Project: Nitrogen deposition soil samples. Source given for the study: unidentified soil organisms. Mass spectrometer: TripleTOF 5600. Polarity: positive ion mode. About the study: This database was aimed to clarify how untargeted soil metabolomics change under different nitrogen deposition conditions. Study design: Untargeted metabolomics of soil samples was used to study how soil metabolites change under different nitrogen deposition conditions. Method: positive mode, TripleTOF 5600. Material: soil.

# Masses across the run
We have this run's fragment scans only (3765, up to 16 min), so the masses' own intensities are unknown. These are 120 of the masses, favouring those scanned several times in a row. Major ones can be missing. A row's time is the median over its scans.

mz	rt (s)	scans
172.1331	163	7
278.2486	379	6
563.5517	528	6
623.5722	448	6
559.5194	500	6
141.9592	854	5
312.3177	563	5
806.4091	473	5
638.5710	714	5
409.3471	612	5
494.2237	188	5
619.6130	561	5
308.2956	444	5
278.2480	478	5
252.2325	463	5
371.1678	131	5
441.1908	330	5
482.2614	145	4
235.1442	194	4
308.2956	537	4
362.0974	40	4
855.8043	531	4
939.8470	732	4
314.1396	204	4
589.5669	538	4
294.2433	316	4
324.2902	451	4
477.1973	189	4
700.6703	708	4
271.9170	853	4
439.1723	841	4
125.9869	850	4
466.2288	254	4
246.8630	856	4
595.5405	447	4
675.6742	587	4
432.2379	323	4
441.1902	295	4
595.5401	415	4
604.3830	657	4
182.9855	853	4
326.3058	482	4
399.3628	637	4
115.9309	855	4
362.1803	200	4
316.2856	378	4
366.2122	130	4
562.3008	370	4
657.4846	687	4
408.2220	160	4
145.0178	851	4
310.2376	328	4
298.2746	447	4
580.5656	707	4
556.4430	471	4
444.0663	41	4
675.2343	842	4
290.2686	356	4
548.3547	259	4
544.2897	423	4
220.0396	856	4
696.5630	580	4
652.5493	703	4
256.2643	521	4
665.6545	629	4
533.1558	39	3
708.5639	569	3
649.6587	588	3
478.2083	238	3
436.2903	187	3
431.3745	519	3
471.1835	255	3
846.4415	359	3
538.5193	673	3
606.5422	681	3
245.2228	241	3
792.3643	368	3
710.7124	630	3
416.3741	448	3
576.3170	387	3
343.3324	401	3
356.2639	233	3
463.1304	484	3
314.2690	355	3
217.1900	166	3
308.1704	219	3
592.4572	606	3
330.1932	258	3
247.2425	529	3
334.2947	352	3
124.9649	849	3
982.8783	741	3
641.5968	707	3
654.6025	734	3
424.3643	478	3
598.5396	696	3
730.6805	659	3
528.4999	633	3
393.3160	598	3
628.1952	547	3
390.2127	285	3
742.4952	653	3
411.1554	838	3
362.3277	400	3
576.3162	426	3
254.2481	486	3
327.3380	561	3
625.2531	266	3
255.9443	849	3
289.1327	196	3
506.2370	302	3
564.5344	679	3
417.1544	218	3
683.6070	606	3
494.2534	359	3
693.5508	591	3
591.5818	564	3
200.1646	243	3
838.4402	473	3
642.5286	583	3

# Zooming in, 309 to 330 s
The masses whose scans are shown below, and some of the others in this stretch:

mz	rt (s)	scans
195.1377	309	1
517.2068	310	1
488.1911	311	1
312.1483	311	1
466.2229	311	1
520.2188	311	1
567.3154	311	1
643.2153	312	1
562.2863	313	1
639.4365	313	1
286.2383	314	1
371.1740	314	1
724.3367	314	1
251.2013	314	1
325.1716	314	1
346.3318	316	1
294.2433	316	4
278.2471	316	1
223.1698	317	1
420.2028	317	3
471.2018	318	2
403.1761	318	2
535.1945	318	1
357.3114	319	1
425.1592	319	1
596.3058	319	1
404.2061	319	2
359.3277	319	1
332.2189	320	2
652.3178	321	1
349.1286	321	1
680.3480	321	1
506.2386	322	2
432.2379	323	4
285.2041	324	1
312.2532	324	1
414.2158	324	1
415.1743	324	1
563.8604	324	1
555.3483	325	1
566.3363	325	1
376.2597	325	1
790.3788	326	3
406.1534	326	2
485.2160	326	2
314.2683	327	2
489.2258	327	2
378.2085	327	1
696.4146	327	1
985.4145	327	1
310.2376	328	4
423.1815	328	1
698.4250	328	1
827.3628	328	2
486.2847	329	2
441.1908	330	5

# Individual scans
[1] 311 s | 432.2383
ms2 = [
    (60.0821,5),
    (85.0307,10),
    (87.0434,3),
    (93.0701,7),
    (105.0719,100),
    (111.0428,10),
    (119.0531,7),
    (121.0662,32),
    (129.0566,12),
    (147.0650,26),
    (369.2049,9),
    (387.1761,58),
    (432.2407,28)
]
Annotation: Best ion formula, uncertain: C24H34NO6+. Some main peaks are unassigned, so the spectrum may be mixed.

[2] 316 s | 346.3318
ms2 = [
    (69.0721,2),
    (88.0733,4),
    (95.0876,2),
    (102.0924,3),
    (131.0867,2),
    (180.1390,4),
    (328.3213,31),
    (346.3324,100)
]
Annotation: Best ion formula, uncertain: C20H44NO3+.
Annotated peaks: 102.0924: C5H12NO+ | 328.3213: C20H42NO2+ (loss of H2O) | 346.3324: precursor

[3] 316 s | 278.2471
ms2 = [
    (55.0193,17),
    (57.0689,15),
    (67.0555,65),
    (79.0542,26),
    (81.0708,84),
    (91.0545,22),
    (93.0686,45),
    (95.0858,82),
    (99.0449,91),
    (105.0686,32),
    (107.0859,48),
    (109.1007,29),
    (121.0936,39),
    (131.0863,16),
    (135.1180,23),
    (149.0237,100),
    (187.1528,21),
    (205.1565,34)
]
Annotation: Composition C18H32NO+; not identified further.
Annotated peaks: 55.0193: C3H3O+ | 57.0689: C4H9+ | 67.0555: C5H7+ | 79.0542: C6H7+ | 81.0708: C6H9+ | 91.0545: C7H7+ | 93.0686: C7H9+ | 95.0858: C7H11+ | 105.0686: C8H9+ | 107.0859: C8H11+ | 109.1007: C8H13+ | 131.0863: C10H11+ | 135.1180: C10H15+

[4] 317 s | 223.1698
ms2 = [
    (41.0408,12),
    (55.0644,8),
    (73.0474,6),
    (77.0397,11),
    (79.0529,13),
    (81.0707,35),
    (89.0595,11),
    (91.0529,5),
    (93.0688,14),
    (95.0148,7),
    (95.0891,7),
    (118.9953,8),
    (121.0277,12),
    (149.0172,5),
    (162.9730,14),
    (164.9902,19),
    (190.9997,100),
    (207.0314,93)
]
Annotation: Best ion formula, uncertain: C14H23O2+. Some main peaks are unassigned, so the spectrum may be mixed.

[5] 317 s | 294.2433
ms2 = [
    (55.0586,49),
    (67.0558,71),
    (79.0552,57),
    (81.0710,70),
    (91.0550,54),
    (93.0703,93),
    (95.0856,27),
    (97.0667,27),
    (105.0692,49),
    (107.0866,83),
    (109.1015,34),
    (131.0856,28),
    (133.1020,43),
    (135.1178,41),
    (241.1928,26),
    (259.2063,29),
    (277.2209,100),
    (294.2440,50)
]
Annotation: Composition C18H32NO2+; not identified further.
Annotated peaks: 67.0558: C5H7+ | 79.0552: C6H7+ | 81.0710: C6H9+ | 91.0550: C7H7+ | 93.0703: C7H9+ | 95.0856: C7H11+ | 105.0692: C8H9+ | 107.0866: C8H11+ | 109.1015: C8H13+ | 131.0856: C10H11+ | 133.1020: C10H13+ | 135.1178: C10H15+ | 259.2063: C18H27O+ (loss of H2O + NH3) | 294.2440: precursor

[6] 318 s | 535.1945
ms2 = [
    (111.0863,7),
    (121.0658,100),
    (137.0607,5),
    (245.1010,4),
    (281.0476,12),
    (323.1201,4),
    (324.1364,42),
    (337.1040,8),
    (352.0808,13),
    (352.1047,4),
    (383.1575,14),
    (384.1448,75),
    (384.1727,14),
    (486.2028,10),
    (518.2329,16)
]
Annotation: Best ion formula, uncertain: C30H31O9+. This scan alone may not settle the call.
Annotated peaks: 121.0658: C8H9O+ | 137.0607: C8H9O2+ | 281.0476: C16H9O5+

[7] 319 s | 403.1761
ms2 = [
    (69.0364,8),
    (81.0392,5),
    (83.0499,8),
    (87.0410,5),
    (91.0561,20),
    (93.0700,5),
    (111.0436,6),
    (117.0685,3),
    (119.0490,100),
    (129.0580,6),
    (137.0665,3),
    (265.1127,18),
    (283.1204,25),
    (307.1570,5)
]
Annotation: C22H27O7+; most likely C22H26O7 as [M+H]+. No structure assigned. Likely class: Benzene and substituted derivatives.
Annotated peaks: 83.0499: C5H7O+ | 93.0700: C7H9+ | 111.0436: C6H7O2+ | 119.0490: C8H7O+ | 283.1204: C14H19O6+ | 307.1570: C17H23O5+ (loss of C5H4O2)

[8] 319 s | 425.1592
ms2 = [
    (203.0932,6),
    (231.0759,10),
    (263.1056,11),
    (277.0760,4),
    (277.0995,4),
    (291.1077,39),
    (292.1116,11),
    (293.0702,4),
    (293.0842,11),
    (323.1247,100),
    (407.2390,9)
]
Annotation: Elutes with scan 7, and together they fit one molecule, C22H26O7, as [M+H]+ there and [M+Na]+ here. Going by this scan only: Neutral losses: C6H10O5 to 263.1056. Candidate ion formulas, none certain: C16H29N2O9S+ 0.19. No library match.

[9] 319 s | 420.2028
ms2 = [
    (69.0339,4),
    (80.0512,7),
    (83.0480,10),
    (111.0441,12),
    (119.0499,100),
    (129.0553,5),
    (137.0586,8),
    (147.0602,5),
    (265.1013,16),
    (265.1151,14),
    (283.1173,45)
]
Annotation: Elutes with scan 7, and the two masses fit one molecule, C22H26O7, as [M+H]+ there and [M+NH4]+ here. That would make the ion C22H30NO7+.
Annotated peaks: 69.0339: C4H5O+ | 83.0480: C5H7O+ | 111.0441: C6H7O2+ | 119.0499: C8H7O+ | 129.0553: C6H9O3+ | 137.0586: C8H9O2+ | 283.1173: C14H19O6+

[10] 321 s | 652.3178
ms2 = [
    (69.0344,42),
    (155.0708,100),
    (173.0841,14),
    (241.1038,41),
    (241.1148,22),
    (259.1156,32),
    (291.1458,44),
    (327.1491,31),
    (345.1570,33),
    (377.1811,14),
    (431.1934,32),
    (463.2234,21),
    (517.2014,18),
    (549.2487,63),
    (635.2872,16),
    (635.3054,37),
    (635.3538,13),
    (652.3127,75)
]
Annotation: Best ion formula, uncertain: C29H50NO15+. Likely class: Carboxylic acids and derivatives.
Annotated peaks: 69.0344: C4H5O+ | 155.0708: C8H11O3+ | 241.1038: C19H13+ | 259.1156: C12H19O6+ | 291.1458: C13H23O7+ | 345.1570: C16H25O8+ | 377.1811: C17H29O9+ | 431.1934: C20H31O10+ | 635.2872: C29H47O15+ (loss of NH3) | 652.3127: precursor

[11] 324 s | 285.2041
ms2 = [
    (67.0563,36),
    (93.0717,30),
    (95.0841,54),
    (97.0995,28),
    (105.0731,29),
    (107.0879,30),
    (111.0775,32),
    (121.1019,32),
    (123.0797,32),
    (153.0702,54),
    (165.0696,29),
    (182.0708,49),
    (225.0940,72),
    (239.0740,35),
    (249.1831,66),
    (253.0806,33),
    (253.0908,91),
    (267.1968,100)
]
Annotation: Best ion formula, uncertain: C16H29O4+. This scan alone may not settle the call. Some main peaks are unassigned, so the spectrum may be mixed.

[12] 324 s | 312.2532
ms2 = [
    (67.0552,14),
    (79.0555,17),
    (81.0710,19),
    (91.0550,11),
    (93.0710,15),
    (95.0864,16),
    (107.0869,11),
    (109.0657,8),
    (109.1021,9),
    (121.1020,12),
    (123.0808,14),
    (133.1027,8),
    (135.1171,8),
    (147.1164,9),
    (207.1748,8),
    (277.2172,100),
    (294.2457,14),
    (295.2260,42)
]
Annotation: Level 3: related to the [M+NH4]+ ion of 5-(1,2,4a,5-tetramethyl-7-oxo-3,4,8,8a-tetrahydro-2H-naphthalen-1-yl)-3-methylpentanoic acid, CC1=CC(=O)CC2C1(C)CCC(C)C2(C)CCC(C)CC(=O)O, with -C2H2 (-26.0157 Da). Formula C18H30O3, [M+NH4]+. Treat the relationship as a lead only.
Annotated peaks: 67.0552: C5H7+ | 79.0555: C6H7+ | 81.0710: C6H9+ | 91.0550: C7H7+ | 93.0710: C7H9+ | 95.0864: C7H11+ | 107.0869: C8H11+ | 109.0657: C7H9O+ | 109.1021: C8H13+ | 121.1020: C9H13+ | 123.0808: C8H11O+ | 133.1027: C10H13+ | 135.1171: C10H15+ | 147.1164: C11H15+ | 277.2172: C18H29O2+ (loss of H2O + NH3) | 295.2260: C18H31O3+ (loss of NH3)

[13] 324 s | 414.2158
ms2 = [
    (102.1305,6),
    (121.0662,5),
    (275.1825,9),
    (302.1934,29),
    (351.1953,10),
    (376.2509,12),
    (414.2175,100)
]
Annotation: Composition C21H33KN3O3+; not identified further. Another ion of the same compound would help confirm this.

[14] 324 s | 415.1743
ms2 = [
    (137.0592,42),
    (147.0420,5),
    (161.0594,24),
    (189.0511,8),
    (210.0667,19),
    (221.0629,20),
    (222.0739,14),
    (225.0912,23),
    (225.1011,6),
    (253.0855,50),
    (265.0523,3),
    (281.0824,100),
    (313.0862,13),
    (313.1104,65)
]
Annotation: Best ion formula, uncertain: C23H27O7+.
Ranked candidates for C23H26O7 [M+H]+: COc1cc(C2Oc3c(OC)cc(C=O)cc3C2COC(=O)CC(C)C)ccc1O: 32% | something else: 68%
Annotated peaks: 137.0592: C8H9O2+ | 161.0594: C10H9O2+ | 225.0912: C15H13O2+ | 253.0855: C16H13O3+ | 281.0824: C17H13O4+ | 313.0862: C21H13O3+ | 313.1104: C18H17O5+

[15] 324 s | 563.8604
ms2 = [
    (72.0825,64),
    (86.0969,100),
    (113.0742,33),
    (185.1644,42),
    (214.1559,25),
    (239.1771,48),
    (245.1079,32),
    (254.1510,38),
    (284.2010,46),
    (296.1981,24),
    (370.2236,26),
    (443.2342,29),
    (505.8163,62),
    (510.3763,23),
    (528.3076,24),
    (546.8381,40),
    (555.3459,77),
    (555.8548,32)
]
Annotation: Small ions: 86.0969 C5H12N+, 72.0825 C4H10N+. Often a marker: 86.0969 (leucine or isoleucine immonium); isomers are possible. Formula: undetermined. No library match.

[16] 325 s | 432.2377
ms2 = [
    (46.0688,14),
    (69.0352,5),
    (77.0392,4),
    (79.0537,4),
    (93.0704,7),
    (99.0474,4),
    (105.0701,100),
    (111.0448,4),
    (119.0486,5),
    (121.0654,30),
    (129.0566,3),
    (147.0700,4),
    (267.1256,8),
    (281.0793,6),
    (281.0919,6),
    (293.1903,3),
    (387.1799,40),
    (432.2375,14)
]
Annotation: Best ion formula, uncertain: C24H34NO6+.
Annotated peaks: 69.0352: C4H5O+ | 77.0392: C6H5+ | 93.0704: C7H9+ | 105.0701: C8H9+ | 119.0486: C8H7O+ | 121.0654: C8H9O+ | 387.1799: C22H27O6+ (loss of C2H7N) | 432.2375: precursor

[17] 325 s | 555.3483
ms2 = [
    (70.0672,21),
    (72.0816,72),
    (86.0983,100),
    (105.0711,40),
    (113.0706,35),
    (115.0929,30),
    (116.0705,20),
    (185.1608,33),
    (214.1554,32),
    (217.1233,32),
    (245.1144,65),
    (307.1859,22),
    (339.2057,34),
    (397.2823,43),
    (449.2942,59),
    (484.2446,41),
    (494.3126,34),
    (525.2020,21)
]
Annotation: Small ions: 116.0705 C5H10NO2+, 72.0816 C4H10N+. Formula: undetermined. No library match.

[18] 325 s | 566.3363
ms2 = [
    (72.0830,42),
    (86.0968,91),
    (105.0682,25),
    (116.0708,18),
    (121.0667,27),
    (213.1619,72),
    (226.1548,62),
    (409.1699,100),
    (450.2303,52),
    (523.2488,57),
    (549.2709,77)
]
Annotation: Small ions: 116.0708 C5H10NO2+, 86.0968 C5H12N+. Often a marker: 86.0968 (leucine or isoleucine immonium); isomers are possible. Formula: undetermined. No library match.

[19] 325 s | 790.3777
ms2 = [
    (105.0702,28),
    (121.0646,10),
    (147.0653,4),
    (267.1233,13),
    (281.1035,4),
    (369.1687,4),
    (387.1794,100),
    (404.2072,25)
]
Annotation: C44H56NO12+; most likely C22H26O6 as [2M+NH4]+. No structure assigned. Another ion of the same compound would help confirm this.
Annotated peaks: 105.0702: C8H9+ | 121.0646: C8H9O+ | 267.1233: C14H19O5+ | 387.1794: C22H27O6+ | 404.2072: C22H30NO6+

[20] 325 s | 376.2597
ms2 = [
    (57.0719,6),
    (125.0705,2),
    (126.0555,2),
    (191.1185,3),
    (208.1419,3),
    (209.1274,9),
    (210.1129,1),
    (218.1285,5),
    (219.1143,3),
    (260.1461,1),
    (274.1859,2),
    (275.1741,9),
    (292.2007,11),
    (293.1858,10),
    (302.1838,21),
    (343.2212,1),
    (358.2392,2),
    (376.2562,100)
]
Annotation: Tentatively CC(C)(C)C(=O)Nc1cc(NC(=O)C(C)(C)C)cc(NC(=O)C(C)(C)C)c1 (C21H33N3O3, [M+H]+). Likely class: Benzene and substituted derivatives.
Ranked candidates for C21H33N3O3 [M+H]+: CC(C)(C)C(=O)Nc1cc(NC(=O)C(C)(C)C)cc(NC(=O)C(C)(C)C)c1: 69% | something else: 31%
Annotated peaks: 125.0705: C6H9N2O+ | 126.0555: C6H8NO2+ | 191.1185: C11H15N2O+ | 209.1274: C11H17N2O2+ | 210.1129: C11H16NO3+ | 218.1285: C12H16N3O+ | 219.1143: C12H15N2O2+ | 275.1741: C16H23N2O2+ | 292.2007: C16H26N3O2+ (loss of C5H8O) | 293.1858: C16H25N2O3+ (loss of C5H9N) | 302.1838: C17H24N3O2+ (loss of C4H10O) | 376.2562: precursor

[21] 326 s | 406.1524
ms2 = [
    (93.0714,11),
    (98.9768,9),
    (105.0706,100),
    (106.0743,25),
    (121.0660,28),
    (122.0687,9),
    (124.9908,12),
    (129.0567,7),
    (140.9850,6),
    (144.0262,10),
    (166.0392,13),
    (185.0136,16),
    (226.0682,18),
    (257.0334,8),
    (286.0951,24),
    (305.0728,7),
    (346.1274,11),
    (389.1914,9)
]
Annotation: Small ions: 105.0706 C8H9+, 93.0714 C7H9+. Formula: undetermined. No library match.

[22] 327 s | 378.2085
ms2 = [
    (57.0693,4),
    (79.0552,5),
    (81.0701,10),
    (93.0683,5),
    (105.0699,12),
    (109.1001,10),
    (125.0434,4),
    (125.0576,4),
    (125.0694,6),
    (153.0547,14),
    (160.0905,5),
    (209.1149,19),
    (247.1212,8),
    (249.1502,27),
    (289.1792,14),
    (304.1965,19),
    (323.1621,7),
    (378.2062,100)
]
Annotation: Small ions: 81.0701 C6H9+, 79.0552 C6H7+, 57.0693 C4H9+. Formula: undetermined. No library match.

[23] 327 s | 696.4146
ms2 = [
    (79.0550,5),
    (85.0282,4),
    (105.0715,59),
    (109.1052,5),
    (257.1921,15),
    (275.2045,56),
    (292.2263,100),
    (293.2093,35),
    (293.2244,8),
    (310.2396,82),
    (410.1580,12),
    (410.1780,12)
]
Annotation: Small ions: 79.0550 C6H7+. Candidate ion formulas, none certain: C37H62NO9S+ 0.18. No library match.

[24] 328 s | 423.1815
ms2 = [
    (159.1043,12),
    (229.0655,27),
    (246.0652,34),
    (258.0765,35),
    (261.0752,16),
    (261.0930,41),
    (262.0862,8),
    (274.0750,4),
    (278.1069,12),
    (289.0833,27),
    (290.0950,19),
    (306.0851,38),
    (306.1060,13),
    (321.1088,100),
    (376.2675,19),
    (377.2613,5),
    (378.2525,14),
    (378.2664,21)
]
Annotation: Best ion formula, uncertain: C25H27O6+. Another ion of the same compound would help confirm this.

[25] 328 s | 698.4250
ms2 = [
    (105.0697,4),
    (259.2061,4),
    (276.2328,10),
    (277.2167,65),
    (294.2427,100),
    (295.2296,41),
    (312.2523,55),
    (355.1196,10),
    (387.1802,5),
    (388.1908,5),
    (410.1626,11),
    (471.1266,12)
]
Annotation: Candidate ion formulas, none certain: C33H65NO12P+ 0.35. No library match.

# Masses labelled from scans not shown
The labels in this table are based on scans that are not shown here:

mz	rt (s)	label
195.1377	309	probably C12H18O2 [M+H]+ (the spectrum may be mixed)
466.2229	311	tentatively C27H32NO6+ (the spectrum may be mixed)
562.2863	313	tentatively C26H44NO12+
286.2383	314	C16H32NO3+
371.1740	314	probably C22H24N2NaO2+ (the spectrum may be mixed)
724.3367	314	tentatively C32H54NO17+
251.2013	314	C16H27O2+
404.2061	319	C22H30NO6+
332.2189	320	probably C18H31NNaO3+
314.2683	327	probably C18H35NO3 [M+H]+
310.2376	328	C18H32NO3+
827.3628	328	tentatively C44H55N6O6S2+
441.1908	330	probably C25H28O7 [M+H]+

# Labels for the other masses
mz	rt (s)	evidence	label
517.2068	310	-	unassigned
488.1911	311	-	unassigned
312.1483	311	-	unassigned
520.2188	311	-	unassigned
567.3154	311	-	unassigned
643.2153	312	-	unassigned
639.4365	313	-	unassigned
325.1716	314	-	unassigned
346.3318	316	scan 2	tentatively C20H44NO3+
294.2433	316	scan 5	C18H32NO2+
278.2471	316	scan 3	C18H32NO+
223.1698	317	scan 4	tentatively C14H23O2+ (the spectrum may be mixed)
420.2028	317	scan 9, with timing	probably [M+NH4]+ of the molecule that gives 403.1761 (C22H26O7)
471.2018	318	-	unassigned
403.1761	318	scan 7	probably C22H26O7 [M+H]+
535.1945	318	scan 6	tentatively C30H31O9+
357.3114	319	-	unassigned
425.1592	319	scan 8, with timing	probably [M+Na]+ of the molecule that gives 403.1761 (C22H26O7)
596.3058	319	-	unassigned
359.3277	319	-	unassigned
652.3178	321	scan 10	tentatively C29H50NO15+
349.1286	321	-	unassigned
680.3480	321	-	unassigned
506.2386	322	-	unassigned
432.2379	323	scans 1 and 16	tentatively C24H34NO6+ (the spectrum may be mixed)
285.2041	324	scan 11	tentatively C16H29O4+ (the spectrum may be mixed)
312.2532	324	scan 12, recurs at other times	probably C18H30O3 [M+NH4]+ (perhaps background, or a peak's tail)
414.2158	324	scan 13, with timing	probably [M+K]+ of the molecule that gives 376.2597 (C21H33N3O3), usually a lab contaminant
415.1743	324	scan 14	tentatively C23H27O7+
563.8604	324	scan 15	unassigned
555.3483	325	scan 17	unassigned
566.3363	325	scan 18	unassigned
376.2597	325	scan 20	tentatively CC(C)(C)C(=O)Nc1cc(NC(=O)C(C)(C)C)cc(NC(=O)C(C)(C)C)c1, C21H33N3O3 [M+H]+, usually a lab contaminant
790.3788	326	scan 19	probably C22H26O6 [2M+NH4]+
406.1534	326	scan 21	unassigned
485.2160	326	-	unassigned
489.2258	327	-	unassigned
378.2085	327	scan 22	unassigned
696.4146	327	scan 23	unassigned
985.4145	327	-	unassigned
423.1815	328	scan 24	tentatively C25H27O6+
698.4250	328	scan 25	unassigned
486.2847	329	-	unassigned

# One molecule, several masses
- At 318 s, 3 masses probably come from one molecule, C22H26O7: 403.1761 [M+H]+, 425.1592 [M+Na]+ and 420.2028 [M+NH4]+.
- At 325 s, 2 masses probably come from one molecule, tentatively CC(C)(C)C(=O)Nc1cc(NC(=O)C(C)(C)C)cc(NC(=O)C(C)(C)C)c1 (C21H33N3O3), usually a lab contaminant: 376.2597 [M+H]+ and 414.2158 [M+K]+.